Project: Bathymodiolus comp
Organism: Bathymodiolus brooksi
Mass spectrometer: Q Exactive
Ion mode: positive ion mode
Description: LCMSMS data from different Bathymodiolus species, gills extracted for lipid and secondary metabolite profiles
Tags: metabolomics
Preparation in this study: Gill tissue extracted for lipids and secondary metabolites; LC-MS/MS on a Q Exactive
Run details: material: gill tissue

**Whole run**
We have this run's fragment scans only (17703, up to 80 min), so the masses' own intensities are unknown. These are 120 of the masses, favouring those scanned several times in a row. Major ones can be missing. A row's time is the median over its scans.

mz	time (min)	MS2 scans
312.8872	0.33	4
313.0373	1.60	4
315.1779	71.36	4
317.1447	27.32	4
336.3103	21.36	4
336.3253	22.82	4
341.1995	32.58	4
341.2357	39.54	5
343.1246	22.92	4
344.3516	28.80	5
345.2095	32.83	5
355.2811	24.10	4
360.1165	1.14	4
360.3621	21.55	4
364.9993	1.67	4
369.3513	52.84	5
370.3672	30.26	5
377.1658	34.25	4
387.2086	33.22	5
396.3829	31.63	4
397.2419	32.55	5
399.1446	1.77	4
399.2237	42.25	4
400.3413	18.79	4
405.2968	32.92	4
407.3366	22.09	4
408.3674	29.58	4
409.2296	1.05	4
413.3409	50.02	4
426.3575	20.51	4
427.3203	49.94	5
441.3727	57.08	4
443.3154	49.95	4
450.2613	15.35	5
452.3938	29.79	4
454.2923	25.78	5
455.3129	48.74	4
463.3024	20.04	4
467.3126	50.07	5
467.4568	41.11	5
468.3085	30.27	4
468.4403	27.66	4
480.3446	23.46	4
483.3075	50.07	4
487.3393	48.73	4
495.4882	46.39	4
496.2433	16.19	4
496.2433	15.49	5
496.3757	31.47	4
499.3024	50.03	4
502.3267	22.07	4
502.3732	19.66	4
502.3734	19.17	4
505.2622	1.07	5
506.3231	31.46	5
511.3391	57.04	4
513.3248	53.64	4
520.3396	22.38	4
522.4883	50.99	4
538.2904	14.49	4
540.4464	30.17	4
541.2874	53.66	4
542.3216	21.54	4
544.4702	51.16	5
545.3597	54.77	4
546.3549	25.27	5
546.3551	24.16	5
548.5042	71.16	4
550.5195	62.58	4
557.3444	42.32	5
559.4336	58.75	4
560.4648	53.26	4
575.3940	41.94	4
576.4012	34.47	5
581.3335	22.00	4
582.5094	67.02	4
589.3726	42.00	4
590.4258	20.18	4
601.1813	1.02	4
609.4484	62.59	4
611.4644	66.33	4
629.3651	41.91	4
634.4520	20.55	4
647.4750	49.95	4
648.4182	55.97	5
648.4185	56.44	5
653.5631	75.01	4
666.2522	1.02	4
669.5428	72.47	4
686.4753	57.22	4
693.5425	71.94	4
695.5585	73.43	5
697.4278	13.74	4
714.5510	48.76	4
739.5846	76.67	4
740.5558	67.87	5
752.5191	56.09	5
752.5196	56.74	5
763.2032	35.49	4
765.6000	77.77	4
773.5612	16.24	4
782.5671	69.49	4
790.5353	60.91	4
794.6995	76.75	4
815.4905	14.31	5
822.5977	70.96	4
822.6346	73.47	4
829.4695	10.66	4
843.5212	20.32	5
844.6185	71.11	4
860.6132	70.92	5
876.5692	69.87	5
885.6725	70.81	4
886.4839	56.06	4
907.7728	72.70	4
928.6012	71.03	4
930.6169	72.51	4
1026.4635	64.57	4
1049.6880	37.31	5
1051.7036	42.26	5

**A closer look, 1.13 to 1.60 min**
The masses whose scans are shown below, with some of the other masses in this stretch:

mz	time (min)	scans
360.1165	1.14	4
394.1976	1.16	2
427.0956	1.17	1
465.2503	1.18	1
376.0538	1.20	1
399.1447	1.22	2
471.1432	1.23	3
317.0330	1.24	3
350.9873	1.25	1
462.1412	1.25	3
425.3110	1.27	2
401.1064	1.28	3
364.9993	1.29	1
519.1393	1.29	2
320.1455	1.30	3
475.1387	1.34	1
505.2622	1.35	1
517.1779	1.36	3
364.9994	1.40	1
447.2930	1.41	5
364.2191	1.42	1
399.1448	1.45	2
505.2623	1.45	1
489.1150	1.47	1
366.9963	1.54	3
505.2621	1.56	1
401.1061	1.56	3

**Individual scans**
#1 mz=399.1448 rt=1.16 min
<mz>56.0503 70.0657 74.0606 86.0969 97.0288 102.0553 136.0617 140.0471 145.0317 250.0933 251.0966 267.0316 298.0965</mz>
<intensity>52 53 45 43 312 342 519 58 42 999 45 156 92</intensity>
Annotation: [M+H]+ of S-adenosyl-L-methionine (C15H22N6O5S); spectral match. C[S+](CCC(N)C(=O)[O-])CC1OC(n2cnc3c(N)ncnc32)C(O)C1O.
Peaks:
- 56.0503 C3H6N+
- 74.0606 C3H8NO+
- 97.0288 C5H5O2+
- 102.0553 C4H8NO2+
- 145.0317 C6H9O2S+
- 250.0933 C10H12N5O3+ (loss of C5H11NO2S)

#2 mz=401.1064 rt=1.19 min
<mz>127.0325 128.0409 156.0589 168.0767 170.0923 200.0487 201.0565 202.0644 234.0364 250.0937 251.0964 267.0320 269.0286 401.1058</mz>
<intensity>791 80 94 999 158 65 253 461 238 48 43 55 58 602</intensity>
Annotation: Ion C14H21N6O4S2+, likely [M+H]+ of C14H20N6O4S2; structure open.
Peaks:
- 127.0325 C5H7N2S+
- 156.0589 C6H10N3S+
- 168.0767 C7H10N3O2+
- 170.0923 C7H12N3O2+
- 200.0487 C7H10N3O2S+
- 202.0644 C7H12N3O2S+ (loss of C7H9N3O2S)
- 234.0364 C7H12N3O2S2+ (loss of C7H9N3O2)
- 251.0964 C11H15N4OS+ (loss of C3H6N2O3S)
- 269.0286 C8H9N6OS2+ (loss of C6H12O3)
- 401.1058 precursor
Ranked candidates for C14H20N6O4S2 [M+H]+:
- ovothiol A disulfide, Cn1cnc(SSc2ncn(C)c2CC(N)C(=O)O)c1CC(N)C(=O)O 0.44
- Cn1cnc(CC(N)C(=O)O)c1SSc1c(CC(N)C(=O)O)ncn1C 0.14
- not listed 0.42

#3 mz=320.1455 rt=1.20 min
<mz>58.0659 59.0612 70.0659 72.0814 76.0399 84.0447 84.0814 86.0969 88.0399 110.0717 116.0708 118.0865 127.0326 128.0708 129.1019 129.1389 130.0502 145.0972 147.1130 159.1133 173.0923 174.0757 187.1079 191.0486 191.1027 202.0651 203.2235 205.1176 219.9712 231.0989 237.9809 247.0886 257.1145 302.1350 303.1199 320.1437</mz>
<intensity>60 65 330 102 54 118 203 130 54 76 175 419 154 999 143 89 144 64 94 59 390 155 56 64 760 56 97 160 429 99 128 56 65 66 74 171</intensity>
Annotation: [M+H]+ of C12H21N3O7; best candidate, uncertain: gamma-glutamyl-meso-diaminopimelic acid, NC(CCCC(NC(=O)CCC(N)C(=O)O)C(=O)O)C(=O)O. Likely class: Carboxylic acids and derivatives.
Peaks:
- 58.0659 C3H8N+
- 59.0612 C2H7N2+
- 70.0659 C4H8N+
- 72.0814 C4H10N+
- 76.0399 C2H6NO2+
- 84.0447 C4H6NO+
- 84.0814 C5H10N+
- 86.0969 C5H12N+
- 88.0399 C3H6NO2+
- 110.0717 C5H8N3+
- 116.0708 C5H10NO2+
- 118.0865 C5H12NO2+
- 128.0708 C6H10NO2+ (loss of C6H12N2O5)
- 129.1019 C6H13N2O+ (loss of C6H9NO6)
- 129.1389 C7H17N2+ (loss of C5H5NO7)
- 130.0502 C5H8NO3+ (loss of C7H14N2O4)
- 145.0972 C6H13N2O2+ (loss of C6H9NO5)
- 147.1130 C6H15N2O2+ (loss of C6H7NO5)
- 159.1133 C7H15N2O2+ (loss of C5H7NO5)
- 173.0923 C7H13N2O3+ (loss of C5H9NO4)
- 174.0757 C7H12NO4+ (loss of C5H10N2O3)
- 187.1079 C8H15N2O3+ (loss of C4H7NO4)
- 191.1027 C7H15N2O4+ (loss of C5H7NO3)
- 231.0989 C9H15N2O5+ (loss of C3H7NO2)
- 257.1145 C11H17N2O5+ (loss of CH5NO2)
- 302.1350 C12H20N3O6+ (loss of H2O)
- 303.1199 C12H19N2O7+ (loss of NH3)
- 320.1437 precursor
Ranked candidates for C12H21N3O7 [M+H]+:
- gamma-glutamyl-meso-diaminopimelic acid, NC(CCCC(NC(=O)CCC(N)C(=O)O)C(=O)O)C(=O)O 0.59
- NC(CCCC(N)C(=O)OC(=O)C(N)CCC(=O)O)C(=O)O 0.04
- not listed 0.37

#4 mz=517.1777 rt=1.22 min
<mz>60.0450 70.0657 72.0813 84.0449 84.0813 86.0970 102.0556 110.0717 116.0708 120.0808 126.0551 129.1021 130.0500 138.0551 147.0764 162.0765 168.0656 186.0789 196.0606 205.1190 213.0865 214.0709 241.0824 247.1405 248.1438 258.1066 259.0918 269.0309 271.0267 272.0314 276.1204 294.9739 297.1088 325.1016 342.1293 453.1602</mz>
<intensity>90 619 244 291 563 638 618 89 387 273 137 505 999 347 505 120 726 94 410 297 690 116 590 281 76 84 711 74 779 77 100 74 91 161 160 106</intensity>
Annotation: Best ion formula, uncertain: C20H29N4O12+.
Peaks:
- 60.0450 C2H6NO+
- 70.0657 C4H8N+
- 72.0813 C4H10N+
- 84.0449 C4H6NO+
- 84.0813 C5H10N+
- 86.0970 C5H12N+
- 102.0556 C4H8NO2+
- 110.0717 C5H8N3+
- 116.0708 C5H10NO2+
- 120.0808 C8H10N+
- 126.0551 C6H8NO2+
- 129.1021 C6H13N2O+
- 130.0500 C5H8NO3+
- 138.0551 C7H8NO2+
- 147.0764 C5H11N2O3+
- 162.0765 C6H12NO4+
- 168.0656 C8H10NO3+
- 196.0606 C9H10NO4+
- 205.1190 C8H17N2O4+
- 213.0865 C9H13N2O4+
- 214.0709 C9H12NO5+
- 241.0824 C10H13N2O5+
- 247.1405 C9H19N4O4+
- 276.1204 C10H18N3O6+
- 297.1088 C13H17N2O6+
- 342.1293 C14H20N3O7+ (loss of C6H9NO5)
- 453.1602 C16H27N3O12+•

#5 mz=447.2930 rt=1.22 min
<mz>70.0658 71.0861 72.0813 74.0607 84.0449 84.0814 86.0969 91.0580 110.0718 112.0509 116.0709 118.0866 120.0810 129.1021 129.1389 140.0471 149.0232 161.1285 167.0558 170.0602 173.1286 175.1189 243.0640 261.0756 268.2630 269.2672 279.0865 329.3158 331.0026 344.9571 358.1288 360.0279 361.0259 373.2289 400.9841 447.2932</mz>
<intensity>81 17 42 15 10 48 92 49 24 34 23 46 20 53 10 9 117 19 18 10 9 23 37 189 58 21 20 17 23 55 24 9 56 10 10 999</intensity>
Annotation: Low-mass fragments fit 161.1285 C7H17N2O2+, 149.0232 C8H5O3+, 129.1389 C7H17N2+, 129.1021 C6H13N2O+, 120.0810 C8H10N+, 118.0866 C5H12NO2+, 116.0709 C5H10NO2+, 112.0509 C4H6N3O+, 110.0718 C5H8N3+, 86.0969 C5H12N+, 84.0814 C5H10N+, 84.0449 C4H6NO+, 74.0607 C3H8NO+, 72.0813 C4H10N+, 71.0861 C5H11+, 70.0658 C4H8N+. Often a marker: 149.0232 (phthalate), 86.0969 (leucine or isoleucine immonium), 84.0814 (lysine or pipecolate immonium); isomers are possible.

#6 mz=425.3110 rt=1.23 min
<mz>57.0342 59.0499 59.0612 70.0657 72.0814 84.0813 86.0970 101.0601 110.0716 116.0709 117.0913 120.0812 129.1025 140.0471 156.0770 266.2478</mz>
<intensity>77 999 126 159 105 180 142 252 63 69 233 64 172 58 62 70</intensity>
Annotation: Low-mass fragments fit 156.0770 C6H10N3O2+, 129.1025 C6H13N2O+, 120.0812 C8H10N+, 117.0913 C6H13O2+, 116.0709 C5H10NO2+, 110.0716 C5H8N3+, 101.0601 C5H9O2+, 86.0970 C5H12N+, 84.0813 C5H10N+, 72.0814 C4H10N+, 70.0657 C4H8N+, 57.0342 C3H5O+. Often a marker: 84.0813 (lysine or pipecolate immonium), 70.0657 (proline immonium); isomers are possible.

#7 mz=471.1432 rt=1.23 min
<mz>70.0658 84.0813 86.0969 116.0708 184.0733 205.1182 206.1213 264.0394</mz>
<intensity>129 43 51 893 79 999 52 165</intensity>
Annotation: Low-mass fragments fit 116.0708 C5H10NO2+, 86.0969 C5H12N+, 70.0658 C4H8N+. Tentative formulas, best first: C20H27N2O9S+ 0.27.

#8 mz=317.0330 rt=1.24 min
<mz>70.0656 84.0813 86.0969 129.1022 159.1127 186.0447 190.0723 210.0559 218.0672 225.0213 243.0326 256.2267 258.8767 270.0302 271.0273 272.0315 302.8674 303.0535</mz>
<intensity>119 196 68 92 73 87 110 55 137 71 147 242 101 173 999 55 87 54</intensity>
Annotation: Precursor loses CH2O2 to 271.0273, C2H2O3 to 243.0326. Low-mass fragments fit 86.0969 C5H12N+, 84.0813 C5H10N+, 70.0656 C4H8N+. Often a marker: 84.0813 (lysine or pipecolate immonium); isomers are possible.

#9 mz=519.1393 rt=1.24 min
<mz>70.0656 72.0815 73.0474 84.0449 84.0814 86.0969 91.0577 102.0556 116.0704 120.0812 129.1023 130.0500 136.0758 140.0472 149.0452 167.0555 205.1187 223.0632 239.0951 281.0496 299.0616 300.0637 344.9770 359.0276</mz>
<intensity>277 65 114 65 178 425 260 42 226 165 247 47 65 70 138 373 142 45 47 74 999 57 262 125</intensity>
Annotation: Reads as siloxane background ion.

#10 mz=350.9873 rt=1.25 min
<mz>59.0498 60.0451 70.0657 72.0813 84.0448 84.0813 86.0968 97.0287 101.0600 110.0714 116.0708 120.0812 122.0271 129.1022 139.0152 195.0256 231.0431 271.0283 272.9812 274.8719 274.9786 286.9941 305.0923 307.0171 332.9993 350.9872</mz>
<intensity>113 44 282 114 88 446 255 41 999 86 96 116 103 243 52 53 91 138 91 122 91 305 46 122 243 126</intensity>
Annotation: Low-mass fragments fit 129.1022 C6H13N2O+, 120.0812 C8H10N+, 116.0708 C5H10NO2+, 110.0714 C5H8N3+, 101.0600 C5H9O2+, 86.0968 C5H12N+, 84.0813 C5H10N+, 84.0448 C4H6NO+, 72.0813 C4H10N+, 70.0657 C4H8N+, 59.0498 C3H7O+. Often a marker: 86.0968 (leucine or isoleucine immonium), 84.0813 (lysine or pipecolate immonium), 70.0657 (proline immonium); isomers are possible.

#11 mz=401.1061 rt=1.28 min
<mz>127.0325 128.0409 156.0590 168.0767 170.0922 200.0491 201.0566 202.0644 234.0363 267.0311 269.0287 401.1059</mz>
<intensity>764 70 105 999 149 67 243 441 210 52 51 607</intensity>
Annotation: Ion C14H21N6O4S2+, likely [M+H]+ of C14H20N6O4S2; structure open. Likely class: Carboxylic acids and derivatives.
Peaks:
- 127.0325 C5H7N2S+
- 156.0590 C6H10N3S+
- 168.0767 C7H10N3O2+
- 170.0922 C7H12N3O2+
- 200.0491 C7H10N3O2S+
- 202.0644 C7H12N3O2S+ (loss of C7H9N3O2S)
- 234.0363 C7H12N3O2S2+ (loss of C7H9N3O2)
- 269.0287 C8H9N6OS2+ (loss of C6H12O3)
- 401.1059 precursor
Ranked candidates for C14H20N6O4S2 [M+H]+:
- ovothiol A disulfide, Cn1cnc(SSc2ncn(C)c2CC(N)C(=O)O)c1CC(N)C(=O)O 0.44
- Cn1cnc(CC(N)C(=O)O)c1SSc1c(CC(N)C(=O)O)ncn1C 0.14
- not listed 0.42

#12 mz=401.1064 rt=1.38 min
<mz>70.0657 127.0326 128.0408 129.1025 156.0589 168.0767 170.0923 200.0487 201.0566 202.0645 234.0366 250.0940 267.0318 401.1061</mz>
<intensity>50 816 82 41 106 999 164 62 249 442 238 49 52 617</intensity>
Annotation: Ion C14H21N6O4S2+, likely [M+H]+ of C14H20N6O4S2; structure open.
Peaks:
- 70.0657 C4H8N+
- 127.0326 C5H7N2S+
- 129.1025 C6H13N2O+
- 156.0589 C6H10N3S+
- 168.0767 C7H10N3O2+
- 170.0923 C7H12N3O2+
- 200.0487 C7H10N3O2S+
- 202.0645 C7H12N3O2S+ (loss of C7H9N3O2S)
- 234.0366 C7H12N3O2S2+ (loss of C7H9N3O2)
- 401.1061 precursor
Ranked candidates for C14H20N6O4S2 [M+H]+:
- ovothiol A disulfide, Cn1cnc(SSc2ncn(C)c2CC(N)C(=O)O)c1CC(N)C(=O)O 0.44
- Cn1cnc(CC(N)C(=O)O)c1SSc1c(CC(N)C(=O)O)ncn1C 0.14
- not listed 0.42

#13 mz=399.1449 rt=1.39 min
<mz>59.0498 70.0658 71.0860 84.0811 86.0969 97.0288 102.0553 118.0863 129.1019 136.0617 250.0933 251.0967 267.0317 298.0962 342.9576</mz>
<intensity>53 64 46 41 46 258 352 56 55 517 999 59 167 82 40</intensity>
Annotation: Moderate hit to S-adenosyl-L-methionine, C1(n2cnc3c(N)ncnc32)OC(C[S+](C)CCC(N)C(=O)[O-])C(O)C1O; C15H22N6O5S as [M+H]+. The formula is firmer than the structure. Compound class: 5-deoxyribonucleosides.
Peaks:
- 97.0288 C5H5O2+
- 102.0553 C4H8NO2+
- 250.0933 C10H12N5O3+ (loss of C5H11NO2S)

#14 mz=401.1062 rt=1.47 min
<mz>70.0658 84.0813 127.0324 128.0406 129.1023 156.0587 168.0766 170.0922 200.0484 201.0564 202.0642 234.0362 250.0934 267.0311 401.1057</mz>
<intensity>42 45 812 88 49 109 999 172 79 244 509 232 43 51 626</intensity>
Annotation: Ion C14H21N6O4S2+, likely [M+H]+ of C14H20N6O4S2; structure open.
Peaks:
- 70.0658 C4H8N+
- 84.0813 C5H10N+
- 127.0324 C5H7N2S+
- 129.1023 C6H13N2O+
- 156.0587 C6H10N3S+
- 168.0766 C7H10N3O2+
- 170.0922 C7H12N3O2+
- 200.0484 C7H10N3O2S+
- 202.0642 C7H12N3O2S+ (loss of C7H9N3O2S)
- 234.0362 C7H12N3O2S2+ (loss of C7H9N3O2)
- 401.1057 precursor
Ranked candidates for C14H20N6O4S2 [M+H]+:
- ovothiol A disulfide, Cn1cnc(SSc2ncn(C)c2CC(N)C(=O)O)c1CC(N)C(=O)O 0.44
- Cn1cnc(CC(N)C(=O)O)c1SSc1c(CC(N)C(=O)O)ncn1C 0.14
- not listed 0.42

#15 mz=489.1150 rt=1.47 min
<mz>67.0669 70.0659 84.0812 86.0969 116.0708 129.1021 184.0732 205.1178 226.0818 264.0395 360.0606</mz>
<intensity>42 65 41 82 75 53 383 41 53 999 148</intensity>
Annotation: [M+H]+, C14H26N4O11P2, C[N+](C)(C)CCOP(=O)([O-])OP(=O)(O)OCC1OC(n2ccc(N)nc2=O)C(O)C1O, Citicoline [level 2]. (Nucleosides, nucleotides, and analogues / Pyrimidine nucleotides).
Peaks:
- 86.0969 C5H12N+
- 184.0732 C5H15NO4P+ phosphocholine head group
- 226.0818 C9H12N3O4+

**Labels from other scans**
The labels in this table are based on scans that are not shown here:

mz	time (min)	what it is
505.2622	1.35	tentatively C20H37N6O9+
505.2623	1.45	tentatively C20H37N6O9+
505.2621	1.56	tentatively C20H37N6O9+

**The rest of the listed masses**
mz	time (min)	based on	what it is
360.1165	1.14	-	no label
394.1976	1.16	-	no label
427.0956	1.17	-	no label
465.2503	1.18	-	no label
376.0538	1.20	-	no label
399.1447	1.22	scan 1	putatively S-adenosyl-L-methionine, C15H22N6O5S [M+H]+
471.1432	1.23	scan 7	no label
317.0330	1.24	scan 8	no label
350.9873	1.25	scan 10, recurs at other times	no label (perhaps background, or a peak's tail)
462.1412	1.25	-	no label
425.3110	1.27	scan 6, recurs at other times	no label (perhaps background, or a peak's tail)
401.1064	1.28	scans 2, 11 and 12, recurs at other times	probably C14H20N6O4S2 [M+H]+ (perhaps background, or a peak's tail)
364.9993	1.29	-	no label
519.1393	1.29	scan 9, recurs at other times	probably a siloxane background ion (perhaps background, or a peak's tail)
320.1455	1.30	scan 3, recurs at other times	tentatively gamma-glutamyl-meso-diaminopimelic acid, C12H21N3O7 [M+H]+ (perhaps background, or a peak's tail)
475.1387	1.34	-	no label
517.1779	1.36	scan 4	tentatively C20H29N4O12+
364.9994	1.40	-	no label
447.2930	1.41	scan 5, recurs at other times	no label (perhaps background, or a peak's tail)
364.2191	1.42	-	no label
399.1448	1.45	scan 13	tentatively S-adenosyl-L-methionine or an isomer, C15H22N6O5S [M+H]+
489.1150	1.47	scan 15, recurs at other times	putatively Citicoline, C14H26N4O11P2 [M+H]+ (perhaps background, or a peak's tail)
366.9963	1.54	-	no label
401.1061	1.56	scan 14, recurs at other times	probably C14H20N6O4S2 [M+H]+ (perhaps background, or a peak's tail)